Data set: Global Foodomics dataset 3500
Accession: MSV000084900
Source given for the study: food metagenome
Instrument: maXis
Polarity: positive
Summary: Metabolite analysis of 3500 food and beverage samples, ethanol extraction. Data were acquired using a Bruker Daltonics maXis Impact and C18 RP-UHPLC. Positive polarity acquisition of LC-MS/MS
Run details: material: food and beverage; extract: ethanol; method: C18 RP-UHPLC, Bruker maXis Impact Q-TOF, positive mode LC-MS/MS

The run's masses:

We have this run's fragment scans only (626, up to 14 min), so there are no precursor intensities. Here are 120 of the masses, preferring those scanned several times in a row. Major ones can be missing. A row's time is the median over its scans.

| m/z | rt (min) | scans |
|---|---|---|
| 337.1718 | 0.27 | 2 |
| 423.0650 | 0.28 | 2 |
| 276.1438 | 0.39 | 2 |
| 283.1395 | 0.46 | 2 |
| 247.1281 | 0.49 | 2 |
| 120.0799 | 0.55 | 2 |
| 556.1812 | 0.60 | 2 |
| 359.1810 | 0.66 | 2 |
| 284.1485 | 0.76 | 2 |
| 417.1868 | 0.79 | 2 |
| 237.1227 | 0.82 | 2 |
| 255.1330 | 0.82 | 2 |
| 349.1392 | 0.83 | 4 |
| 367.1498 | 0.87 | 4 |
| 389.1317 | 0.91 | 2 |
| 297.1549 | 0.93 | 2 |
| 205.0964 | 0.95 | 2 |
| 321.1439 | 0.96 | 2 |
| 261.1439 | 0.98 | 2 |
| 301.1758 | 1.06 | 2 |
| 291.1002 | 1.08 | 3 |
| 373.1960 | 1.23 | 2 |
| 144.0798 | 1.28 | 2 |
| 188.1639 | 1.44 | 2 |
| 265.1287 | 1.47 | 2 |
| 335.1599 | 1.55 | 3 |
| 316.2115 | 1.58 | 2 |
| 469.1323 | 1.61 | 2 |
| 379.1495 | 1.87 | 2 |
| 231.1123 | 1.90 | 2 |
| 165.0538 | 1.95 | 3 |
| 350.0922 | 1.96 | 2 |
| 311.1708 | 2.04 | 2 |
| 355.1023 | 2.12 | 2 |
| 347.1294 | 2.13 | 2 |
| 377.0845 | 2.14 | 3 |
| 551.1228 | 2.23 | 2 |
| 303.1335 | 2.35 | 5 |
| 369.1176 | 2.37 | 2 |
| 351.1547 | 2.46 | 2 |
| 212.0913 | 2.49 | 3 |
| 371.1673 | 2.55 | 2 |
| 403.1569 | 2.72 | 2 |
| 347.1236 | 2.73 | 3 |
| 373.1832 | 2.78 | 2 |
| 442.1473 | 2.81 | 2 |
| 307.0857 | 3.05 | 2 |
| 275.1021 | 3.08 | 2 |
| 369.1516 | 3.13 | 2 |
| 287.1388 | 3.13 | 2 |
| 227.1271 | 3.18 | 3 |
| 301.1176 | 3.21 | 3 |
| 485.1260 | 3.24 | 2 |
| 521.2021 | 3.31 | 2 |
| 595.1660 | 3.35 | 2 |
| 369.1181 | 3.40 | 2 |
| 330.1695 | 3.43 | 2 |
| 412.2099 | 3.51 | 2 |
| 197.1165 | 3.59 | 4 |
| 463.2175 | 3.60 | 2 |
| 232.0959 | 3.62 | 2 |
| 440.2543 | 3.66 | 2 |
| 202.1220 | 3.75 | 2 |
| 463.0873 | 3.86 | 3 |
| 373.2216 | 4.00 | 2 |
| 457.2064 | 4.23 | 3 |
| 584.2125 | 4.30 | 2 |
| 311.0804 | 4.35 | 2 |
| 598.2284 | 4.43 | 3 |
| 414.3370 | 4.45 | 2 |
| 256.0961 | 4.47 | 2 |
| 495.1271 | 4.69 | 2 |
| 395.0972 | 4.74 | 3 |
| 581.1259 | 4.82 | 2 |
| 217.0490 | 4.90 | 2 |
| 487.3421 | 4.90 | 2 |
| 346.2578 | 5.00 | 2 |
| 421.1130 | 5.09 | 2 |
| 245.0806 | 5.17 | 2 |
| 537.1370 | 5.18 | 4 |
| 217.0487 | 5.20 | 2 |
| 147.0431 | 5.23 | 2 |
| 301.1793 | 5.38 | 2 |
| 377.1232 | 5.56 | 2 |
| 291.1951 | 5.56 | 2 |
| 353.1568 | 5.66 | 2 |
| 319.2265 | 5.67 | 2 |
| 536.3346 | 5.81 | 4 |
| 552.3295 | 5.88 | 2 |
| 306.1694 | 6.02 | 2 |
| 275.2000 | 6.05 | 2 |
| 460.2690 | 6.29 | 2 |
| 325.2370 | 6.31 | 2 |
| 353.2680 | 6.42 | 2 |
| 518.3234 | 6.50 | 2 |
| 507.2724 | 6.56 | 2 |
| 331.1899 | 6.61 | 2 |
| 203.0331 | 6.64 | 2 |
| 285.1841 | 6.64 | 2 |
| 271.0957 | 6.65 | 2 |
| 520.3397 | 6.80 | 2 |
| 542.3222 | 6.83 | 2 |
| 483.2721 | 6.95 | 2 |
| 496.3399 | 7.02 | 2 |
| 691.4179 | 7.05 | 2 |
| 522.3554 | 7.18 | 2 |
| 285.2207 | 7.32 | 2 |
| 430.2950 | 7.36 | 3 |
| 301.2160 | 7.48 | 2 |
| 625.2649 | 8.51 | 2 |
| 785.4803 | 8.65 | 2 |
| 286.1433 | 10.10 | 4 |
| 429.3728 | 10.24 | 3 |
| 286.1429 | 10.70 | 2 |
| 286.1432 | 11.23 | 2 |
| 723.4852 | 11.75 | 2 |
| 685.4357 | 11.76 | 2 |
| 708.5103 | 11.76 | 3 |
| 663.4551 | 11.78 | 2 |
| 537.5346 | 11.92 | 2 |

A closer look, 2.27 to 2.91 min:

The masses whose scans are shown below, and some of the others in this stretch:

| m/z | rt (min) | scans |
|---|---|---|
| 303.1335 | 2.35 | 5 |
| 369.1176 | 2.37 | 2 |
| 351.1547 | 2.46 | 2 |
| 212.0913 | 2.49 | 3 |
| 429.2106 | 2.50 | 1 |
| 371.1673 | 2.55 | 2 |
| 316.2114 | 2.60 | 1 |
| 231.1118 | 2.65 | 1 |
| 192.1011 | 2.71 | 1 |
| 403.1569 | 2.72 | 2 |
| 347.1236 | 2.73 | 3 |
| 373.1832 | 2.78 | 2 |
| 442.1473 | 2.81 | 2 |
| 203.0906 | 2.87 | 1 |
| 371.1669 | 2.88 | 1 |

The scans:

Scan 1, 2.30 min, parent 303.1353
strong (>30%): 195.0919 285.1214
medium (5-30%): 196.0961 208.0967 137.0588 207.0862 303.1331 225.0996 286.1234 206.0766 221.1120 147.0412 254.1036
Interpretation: Tentatively Aspergillspin B, OCC(O)C(O)CC(O)c1nccc2c1[nH]c1ccccc12 (C16H18N2O4, [M+H]+). Class: Harmala alkaloids.
Ranked candidates for C16H18N2O4 [M+H]+: Aspergillspin B, OCC(O)C(O)CC(O)c1nccc2c1[nH]c1ccccc12: 0.61; something else: 0.39
Peak assignments: 303.1331 C16H19N2O4+ (precursor); 285.1214 C16H17N2O3+; 225.0996 C14H13N2O+; 208.0967 C11H14NO3+; 207.0862 C11H13NO3+•; 195.0919 C13H11N2+; 137.0588 C8H9O2+

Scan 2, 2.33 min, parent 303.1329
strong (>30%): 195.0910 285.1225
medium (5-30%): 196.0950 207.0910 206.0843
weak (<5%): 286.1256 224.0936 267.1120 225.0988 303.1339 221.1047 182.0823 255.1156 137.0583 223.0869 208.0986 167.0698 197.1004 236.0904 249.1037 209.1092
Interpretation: Tentatively Aspergillspin B, OCC(O)C(O)CC(O)c1nccc2c1[nH]c1ccccc12 (C16H18N2O4, [M+H]+). Class: Harmala alkaloids.
Ranked candidates for C16H18N2O4 [M+H]+: Aspergillspin B, OCC(O)C(O)CC(O)c1nccc2c1[nH]c1ccccc12: 0.63; something else: 0.37
Peak assignments: 303.1339 C16H19N2O4+ (precursor); 285.1225 C16H17N2O3+; 207.0910 C14H11N2+; 195.0910 C13H11N2+

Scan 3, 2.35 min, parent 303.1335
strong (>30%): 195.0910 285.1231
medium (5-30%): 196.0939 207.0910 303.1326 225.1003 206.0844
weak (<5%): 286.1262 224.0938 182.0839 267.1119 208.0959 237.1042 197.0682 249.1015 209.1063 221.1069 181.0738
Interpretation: Tentatively Aspergillspin B, OCC(O)C(O)CC(O)c1nccc2c1[nH]c1ccccc12 (C16H18N2O4, [M+H]+).
Ranked candidates for C16H18N2O4 [M+H]+: Aspergillspin B, OCC(O)C(O)CC(O)c1nccc2c1[nH]c1ccccc12: 0.63; something else: 0.37
Peak assignments: 303.1326 C16H19N2O4+ (precursor); 285.1231 C16H17N2O3+; 225.1003 C14H13N2O+; 207.0910 C14H11N2+; 195.0910 C13H11N2+

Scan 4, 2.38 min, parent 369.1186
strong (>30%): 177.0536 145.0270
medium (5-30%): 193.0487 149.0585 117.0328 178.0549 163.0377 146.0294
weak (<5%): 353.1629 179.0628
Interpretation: [M+H]+ of C17H20O9: 3-O-Feruloylquinic acid, COc1cc(C=CC(=O)OC2CC(O)(C(=O)O)CC(O)C2O)ccc1O, or an isomer much like it. Class: Organooxygen compounds.
Ranked candidates for C17H20O9 [M+H]+: 3-O-Feruloylquinic acid, COc1cc(C=CC(=O)OC2CC(O)(C(=O)O)CC(O)C2O)ccc1O: 0.34; COc1ccc(C=CC(=O)OC2CC(O)(C(=O)O)CC(O)C2O)cc1O: 0.08; 4-Feruloylquinic acid, COc1cc(C=CC(=O)OC2C(O)CC(O)(C(=O)O)CC2O)ccc1O: 0.04; something else: 0.54
Peak assignments: 193.0487 C10H9O4+; 177.0536 C10H9O3+; 163.0377 C9H7O3+; 149.0585 C9H9O2+; 145.0270 C9H5O2+; 117.0328 C8H5O+

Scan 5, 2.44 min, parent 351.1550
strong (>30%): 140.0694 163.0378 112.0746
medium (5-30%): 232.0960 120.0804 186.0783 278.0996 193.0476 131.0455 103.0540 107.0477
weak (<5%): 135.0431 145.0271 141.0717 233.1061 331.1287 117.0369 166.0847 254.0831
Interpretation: Likely formula C17H22N2O6 ([M+H]+, ion C17H23N2O6+). Class: Carboxylic acids and derivatives.
Peak assignments: 278.0996 C14H16NO5+; 232.0960 C13H14NO3+; 193.0476 C10H9O4+; 186.0783 C11H10N2O+•; 163.0378 C9H7O3+; 140.0694 C7H10NO2+; 135.0431 C8H7O2+; 131.0455 C4H7N2O3+; 120.0804 C8H10N+; 112.0746 C6H10NO+; 107.0477 C7H7O+; 103.0540 C8H7+

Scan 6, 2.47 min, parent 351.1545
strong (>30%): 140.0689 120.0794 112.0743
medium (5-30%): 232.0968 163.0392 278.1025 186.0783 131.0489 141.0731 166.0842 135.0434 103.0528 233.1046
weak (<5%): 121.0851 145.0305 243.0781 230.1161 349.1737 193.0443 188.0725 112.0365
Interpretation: Likely formula C17H22N2O6 ([M+H]+, ion C17H23N2O6+). Class: Carboxylic acids and derivatives.
Peak assignments: 233.1046 C16H13N2+; 232.0968 C13H14NO3+; 166.0842 C9H12NO2+; 163.0392 C9H7O3+; 140.0689 C7H10NO2+; 135.0434 C8H7O2+; 131.0489 C9H7O+; 120.0794 C8H10N+; 112.0743 C6H10NO+; 103.0528 C8H7+

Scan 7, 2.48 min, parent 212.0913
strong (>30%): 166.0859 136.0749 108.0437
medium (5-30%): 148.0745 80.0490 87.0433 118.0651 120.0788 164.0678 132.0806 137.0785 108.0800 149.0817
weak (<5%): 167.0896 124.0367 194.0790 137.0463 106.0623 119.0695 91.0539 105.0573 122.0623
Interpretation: Likely formula C10H13NO4 ([M+H]+, ion C10H14NO4+).
Ranked candidates for C10H13NO4 [M+H]+: 4-[2-formyl-5-(hydroxymethyl)pyrrol-1-yl]butanoic acid, O=Cc1ccc(CO)n1CCCC(=O)O: 0.33; 2-[2-formyl-5-(hydroxymethyl)pyrrol-1-yl]butanoic acid, CCC(C(=O)O)n1c(C=O)ccc1CO: 0.04; something else: 0.63
Peak assignments: 166.0859 C9H12NO2+; 148.0745 C9H10NO+; 136.0749 C8H10NO+; 132.0806 C9H10N+; 120.0788 C8H10N+; 118.0651 C8H8N+; 108.0800 C7H10N+; 108.0437 C6H6NO+; 87.0433 C4H7O2+; 80.0490 C5H6N+

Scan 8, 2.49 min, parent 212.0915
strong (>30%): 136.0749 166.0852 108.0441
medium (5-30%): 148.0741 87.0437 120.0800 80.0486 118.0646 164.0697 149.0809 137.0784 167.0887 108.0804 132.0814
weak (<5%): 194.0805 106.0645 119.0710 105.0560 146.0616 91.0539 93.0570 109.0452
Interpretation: Likely formula C10H13NO4 ([M+H]+, ion C10H14NO4+).
Ranked candidates for C10H13NO4 [M+H]+: 4-[2-formyl-5-(hydroxymethyl)pyrrol-1-yl]butanoic acid, O=Cc1ccc(CO)n1CCCC(=O)O: 0.33; 2-[2-formyl-5-(hydroxymethyl)pyrrol-1-yl]butanoic acid, CCC(C(=O)O)n1c(C=O)ccc1CO: 0.04; something else: 0.63
Peak assignments: 166.0852 C9H12NO2+; 164.0697 C9H10NO2+; 148.0741 C9H10NO+; 136.0749 C8H10NO+; 120.0800 C8H10N+; 118.0646 C8H8N+; 108.0804 C7H10N+; 108.0441 C6H6NO+; 87.0437 C4H7O2+; 80.0486 C5H6N+

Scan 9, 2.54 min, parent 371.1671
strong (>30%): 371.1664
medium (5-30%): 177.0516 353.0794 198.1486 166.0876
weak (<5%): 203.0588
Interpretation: Ion formula C16H28NaO8+; adduct and structure open. This scan alone may not settle the call.

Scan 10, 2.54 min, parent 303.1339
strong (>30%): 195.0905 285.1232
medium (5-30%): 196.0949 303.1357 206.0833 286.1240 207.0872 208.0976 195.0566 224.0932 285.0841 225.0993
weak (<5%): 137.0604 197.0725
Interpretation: Tentatively Aspergillspin B, OCC(O)C(O)CC(O)c1nccc2c1[nH]c1ccccc12 (C16H18N2O4, [M+H]+). Class: Harmala alkaloids.
Ranked candidates for C16H18N2O4 [M+H]+: Aspergillspin B, OCC(O)C(O)CC(O)c1nccc2c1[nH]c1ccccc12: 0.62; something else: 0.38
Peak assignments: 303.1357 C16H19N2O4+ (precursor); 285.1232 C16H17N2O3+; 225.0993 C14H13N2O+; 195.0905 C13H11N2+

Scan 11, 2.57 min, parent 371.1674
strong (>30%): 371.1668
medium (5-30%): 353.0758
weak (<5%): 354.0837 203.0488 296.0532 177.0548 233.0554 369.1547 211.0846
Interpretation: Ion formula C16H28NaO8+; adduct and structure open. This scan alone may not settle the call.

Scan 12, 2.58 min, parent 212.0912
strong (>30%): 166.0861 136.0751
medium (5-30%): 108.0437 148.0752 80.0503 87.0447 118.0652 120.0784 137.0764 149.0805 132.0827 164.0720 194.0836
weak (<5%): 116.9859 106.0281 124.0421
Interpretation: Likely formula C10H13NO4 ([M+H]+, ion C10H14NO4+).
Ranked candidates for C10H13NO4 [M+H]+: 4-[2-formyl-5-(hydroxymethyl)pyrrol-1-yl]butanoic acid, O=Cc1ccc(CO)n1CCCC(=O)O: 0.33; 2-[2-formyl-5-(hydroxymethyl)pyrrol-1-yl]butanoic acid, CCC(C(=O)O)n1c(C=O)ccc1CO: 0.04; something else: 0.63
Peak assignments: 166.0861 C9H12NO2+; 148.0752 C9H10NO+; 136.0751 C8H10NO+; 118.0652 C8H8N+; 108.0437 C6H6NO+; 106.0281 C6H4NO+; 87.0447 C4H7O2+

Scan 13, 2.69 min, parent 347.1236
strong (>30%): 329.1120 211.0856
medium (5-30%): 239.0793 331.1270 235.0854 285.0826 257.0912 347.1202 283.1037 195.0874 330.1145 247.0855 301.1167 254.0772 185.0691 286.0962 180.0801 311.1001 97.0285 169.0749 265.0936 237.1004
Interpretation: Likely formula C17H18N2O6 ([M+H]+, ion C17H19N2O6+).
Peak assignments: 347.1202 C17H19N2O6+ (precursor); 329.1120 C17H17N2O5+; 311.1001 C17H15N2O4+; 301.1167 C16H17N2O4+; 283.1037 C13H17NO6+•; 257.0912 C14H13N2O3+; 247.0855 C16H11N2O+; 239.0793 C14H11N2O2+; 237.1004 C15H13N2O+; 235.0854 C15H11N2O+; 211.0856 C13H11N2O+; 195.0874 C10H13NO3+•; 185.0691 C11H9N2O+; 180.0801 C13H10N+; 169.0749 C11H9N2+; 97.0285 C5H5O2+

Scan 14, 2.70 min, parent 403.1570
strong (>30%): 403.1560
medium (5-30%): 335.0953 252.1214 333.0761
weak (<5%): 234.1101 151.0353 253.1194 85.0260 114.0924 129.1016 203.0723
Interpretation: Losses from the precursor: C5H8 to 335.0953.

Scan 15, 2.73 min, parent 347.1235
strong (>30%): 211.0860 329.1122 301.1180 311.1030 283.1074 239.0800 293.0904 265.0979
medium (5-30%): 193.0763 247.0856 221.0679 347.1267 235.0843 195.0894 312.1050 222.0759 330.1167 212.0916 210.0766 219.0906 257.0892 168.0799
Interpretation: Likely formula C17H18N2O6 ([M+H]+, ion C17H19N2O6+).
Ranked candidates for C17H18N2O6 [M+H]+: O=C(O)c1cc2c([nH]c3ccccc32)c(C(O)CC(O)C(O)CO)n1 (in silico): 0.14; something else: 0.86
Peak assignments: 329.1122 C17H17N2O5+; 311.1030 C17H15N2O4+; 301.1180 C16H17N2O4+; 293.0904 C17H13N2O3+; 283.1074 C16H15N2O3+; 257.0892 C14H13N2O3+; 247.0856 C16H11N2O+; 239.0800 C14H11N2O2+; 235.0843 C15H11N2O+; 222.0759 C11H12NO4+; 221.0679 C14H9N2O+; 219.0906 C15H11N2+; 211.0860 C13H11N2O+; 210.0766 C13H10N2O+•; 195.0894 C13H11N2+; 193.0763 C13H9N2+; 168.0799 C12H10N+

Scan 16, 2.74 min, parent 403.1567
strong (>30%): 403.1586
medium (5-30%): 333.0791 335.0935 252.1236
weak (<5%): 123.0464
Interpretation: [M+Na]+ of C16H28O10; a weak lead is C=CC(C)(C)OC1OC(COC2OCC(O)(CO)C2O)C(O)C(O)C1O or something close to it.
Ranked candidates for C16H28O10 [M+Na]+: C=CC(C)(C)OC1OC(COC2OCC(O)(CO)C2O)C(O)C(O)C1O: 0.46; Prenyl apiosyl-(1->6)-glucoside, CC(C)=CCOC1OC(COC2OCC(O)(CO)C2O)C(O)C(O)C1O: 0.04; something else: 0.50
Peak assignments: 403.1586 C16H28NaO10+ (precursor); 335.0935 C11H20NaO10+; 333.0791 C11H18NaO10+

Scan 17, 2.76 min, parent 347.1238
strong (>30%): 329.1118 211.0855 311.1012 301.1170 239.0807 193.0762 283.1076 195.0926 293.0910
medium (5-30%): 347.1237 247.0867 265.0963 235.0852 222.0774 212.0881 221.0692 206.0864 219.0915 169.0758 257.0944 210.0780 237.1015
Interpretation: Likely formula C17H18N2O6 ([M+H]+, ion C17H19N2O6+).
Ranked candidates for C17H18N2O6 [M+H]+: O=C(O)c1cc2c([nH]c3ccccc32)c(C(O)CC(O)C(O)CO)n1 (in silico): 0.14; something else: 0.86
Peak assignments: 347.1237 C17H19N2O6+ (precursor); 329.1118 C17H17N2O5+; 311.1012 C17H15N2O4+; 301.1170 C16H17N2O4+; 293.0910 C17H13N2O3+; 283.1076 C16H15N2O3+; 265.0963 C16H13N2O2+; 247.0867 C16H11N2O+; 239.0807 C14H11N2O2+; 237.1015 C15H13N2O+; 235.0852 C15H11N2O+; 222.0774 C14H10N2O+•; 221.0692 C14H9N2O+; 219.0915 C15H11N2+; 211.0855 C13H11N2O+; 210.0780 C13H10N2O+•; 193.0762 C13H9N2+; 169.0758 C11H9N2+

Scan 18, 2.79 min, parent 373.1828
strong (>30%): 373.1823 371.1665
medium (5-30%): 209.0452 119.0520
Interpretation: Ion formula C16H30NaO8+; adduct and structure open. This scan alone may not settle the call.

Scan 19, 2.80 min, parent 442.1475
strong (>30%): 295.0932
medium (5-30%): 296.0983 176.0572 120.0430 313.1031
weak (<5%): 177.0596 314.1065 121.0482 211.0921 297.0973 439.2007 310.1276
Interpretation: Putatively folic acid (C19H19N7O6, [M+H]+): Nc1nc(=O)c2nc(CNc3ccc(C(=O)NC(CCC(=O)O)C(=O)O)cc3)cnc2[nH]1.
Peak assignments: 313.1031 C14H13N6O3+; 176.0572 C9H8N2O2+•; 120.0430 C7H6NO+

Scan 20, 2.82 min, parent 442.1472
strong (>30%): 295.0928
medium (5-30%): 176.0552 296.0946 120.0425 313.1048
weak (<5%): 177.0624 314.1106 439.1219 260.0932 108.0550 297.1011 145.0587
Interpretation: Neutral formula C19H19N7O6 ([M+H]+); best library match folic acid, SMILES Nc1nc(=O)c2nc(CNc3ccc(C(=O)NC(CCC(=O)O)C(=O)O)cc3)cnc2[nH]1. Belongs to Carboxylic acids and derivatives.
Peak assignments: 108.0550 C5H6N3+

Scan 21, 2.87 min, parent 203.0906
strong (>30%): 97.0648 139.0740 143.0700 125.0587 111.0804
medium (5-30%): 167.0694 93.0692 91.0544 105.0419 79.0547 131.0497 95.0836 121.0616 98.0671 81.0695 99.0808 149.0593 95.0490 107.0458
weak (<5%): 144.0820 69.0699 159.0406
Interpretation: Ion formula probably C9H15O5+.
Peak assignments: 167.0694 C9H11O3+; 149.0593 C9H9O2+; 143.0700 C7H11O3+; 139.0740 C8H11O2+; 125.0587 C7H9O2+; 111.0804 C7H11O+; 99.0808 C6H11O+; 97.0648 C6H9O+; 95.0490 C6H7O+; 93.0692 C7H9+; 91.0544 C7H7+; 81.0695 C6H9+; 79.0547 C6H7+; 69.0699 C5H9+

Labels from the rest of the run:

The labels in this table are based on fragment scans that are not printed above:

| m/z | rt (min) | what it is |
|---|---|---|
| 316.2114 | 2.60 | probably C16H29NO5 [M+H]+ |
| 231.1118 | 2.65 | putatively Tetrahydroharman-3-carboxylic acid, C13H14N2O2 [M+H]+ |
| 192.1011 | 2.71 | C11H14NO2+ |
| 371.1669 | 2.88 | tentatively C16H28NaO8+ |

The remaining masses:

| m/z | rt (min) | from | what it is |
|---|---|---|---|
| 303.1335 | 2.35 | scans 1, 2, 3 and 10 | tentatively Aspergillspin B, C16H18N2O4 [M+H]+ |
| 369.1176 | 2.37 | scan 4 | 3-O-Feruloylquinic acid or an isomer, C17H20O9 [M+H]+ |
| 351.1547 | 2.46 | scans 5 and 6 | probably C17H22N2O6 [M+H]+ |
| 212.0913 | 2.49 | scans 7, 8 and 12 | probably C10H13NO4 [M+H]+ |
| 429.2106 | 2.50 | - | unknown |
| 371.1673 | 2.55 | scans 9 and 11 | probably C16H28NaO8+ |
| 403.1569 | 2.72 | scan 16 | tentatively C=CC(C)(C)OC1OC(COC2OCC(O)(CO)C2O)C(O)C(O)C1O or an isomer, C16H28O10 [M+Na]+ |
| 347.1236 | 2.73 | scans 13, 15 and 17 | probably C17H18N2O6 [M+H]+ |
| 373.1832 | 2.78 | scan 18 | probably C16H30NaO8+ |
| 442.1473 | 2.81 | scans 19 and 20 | putatively folic acid, C19H19N7O6 [M+H]+ |
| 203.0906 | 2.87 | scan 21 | tentatively C9H15O5+ |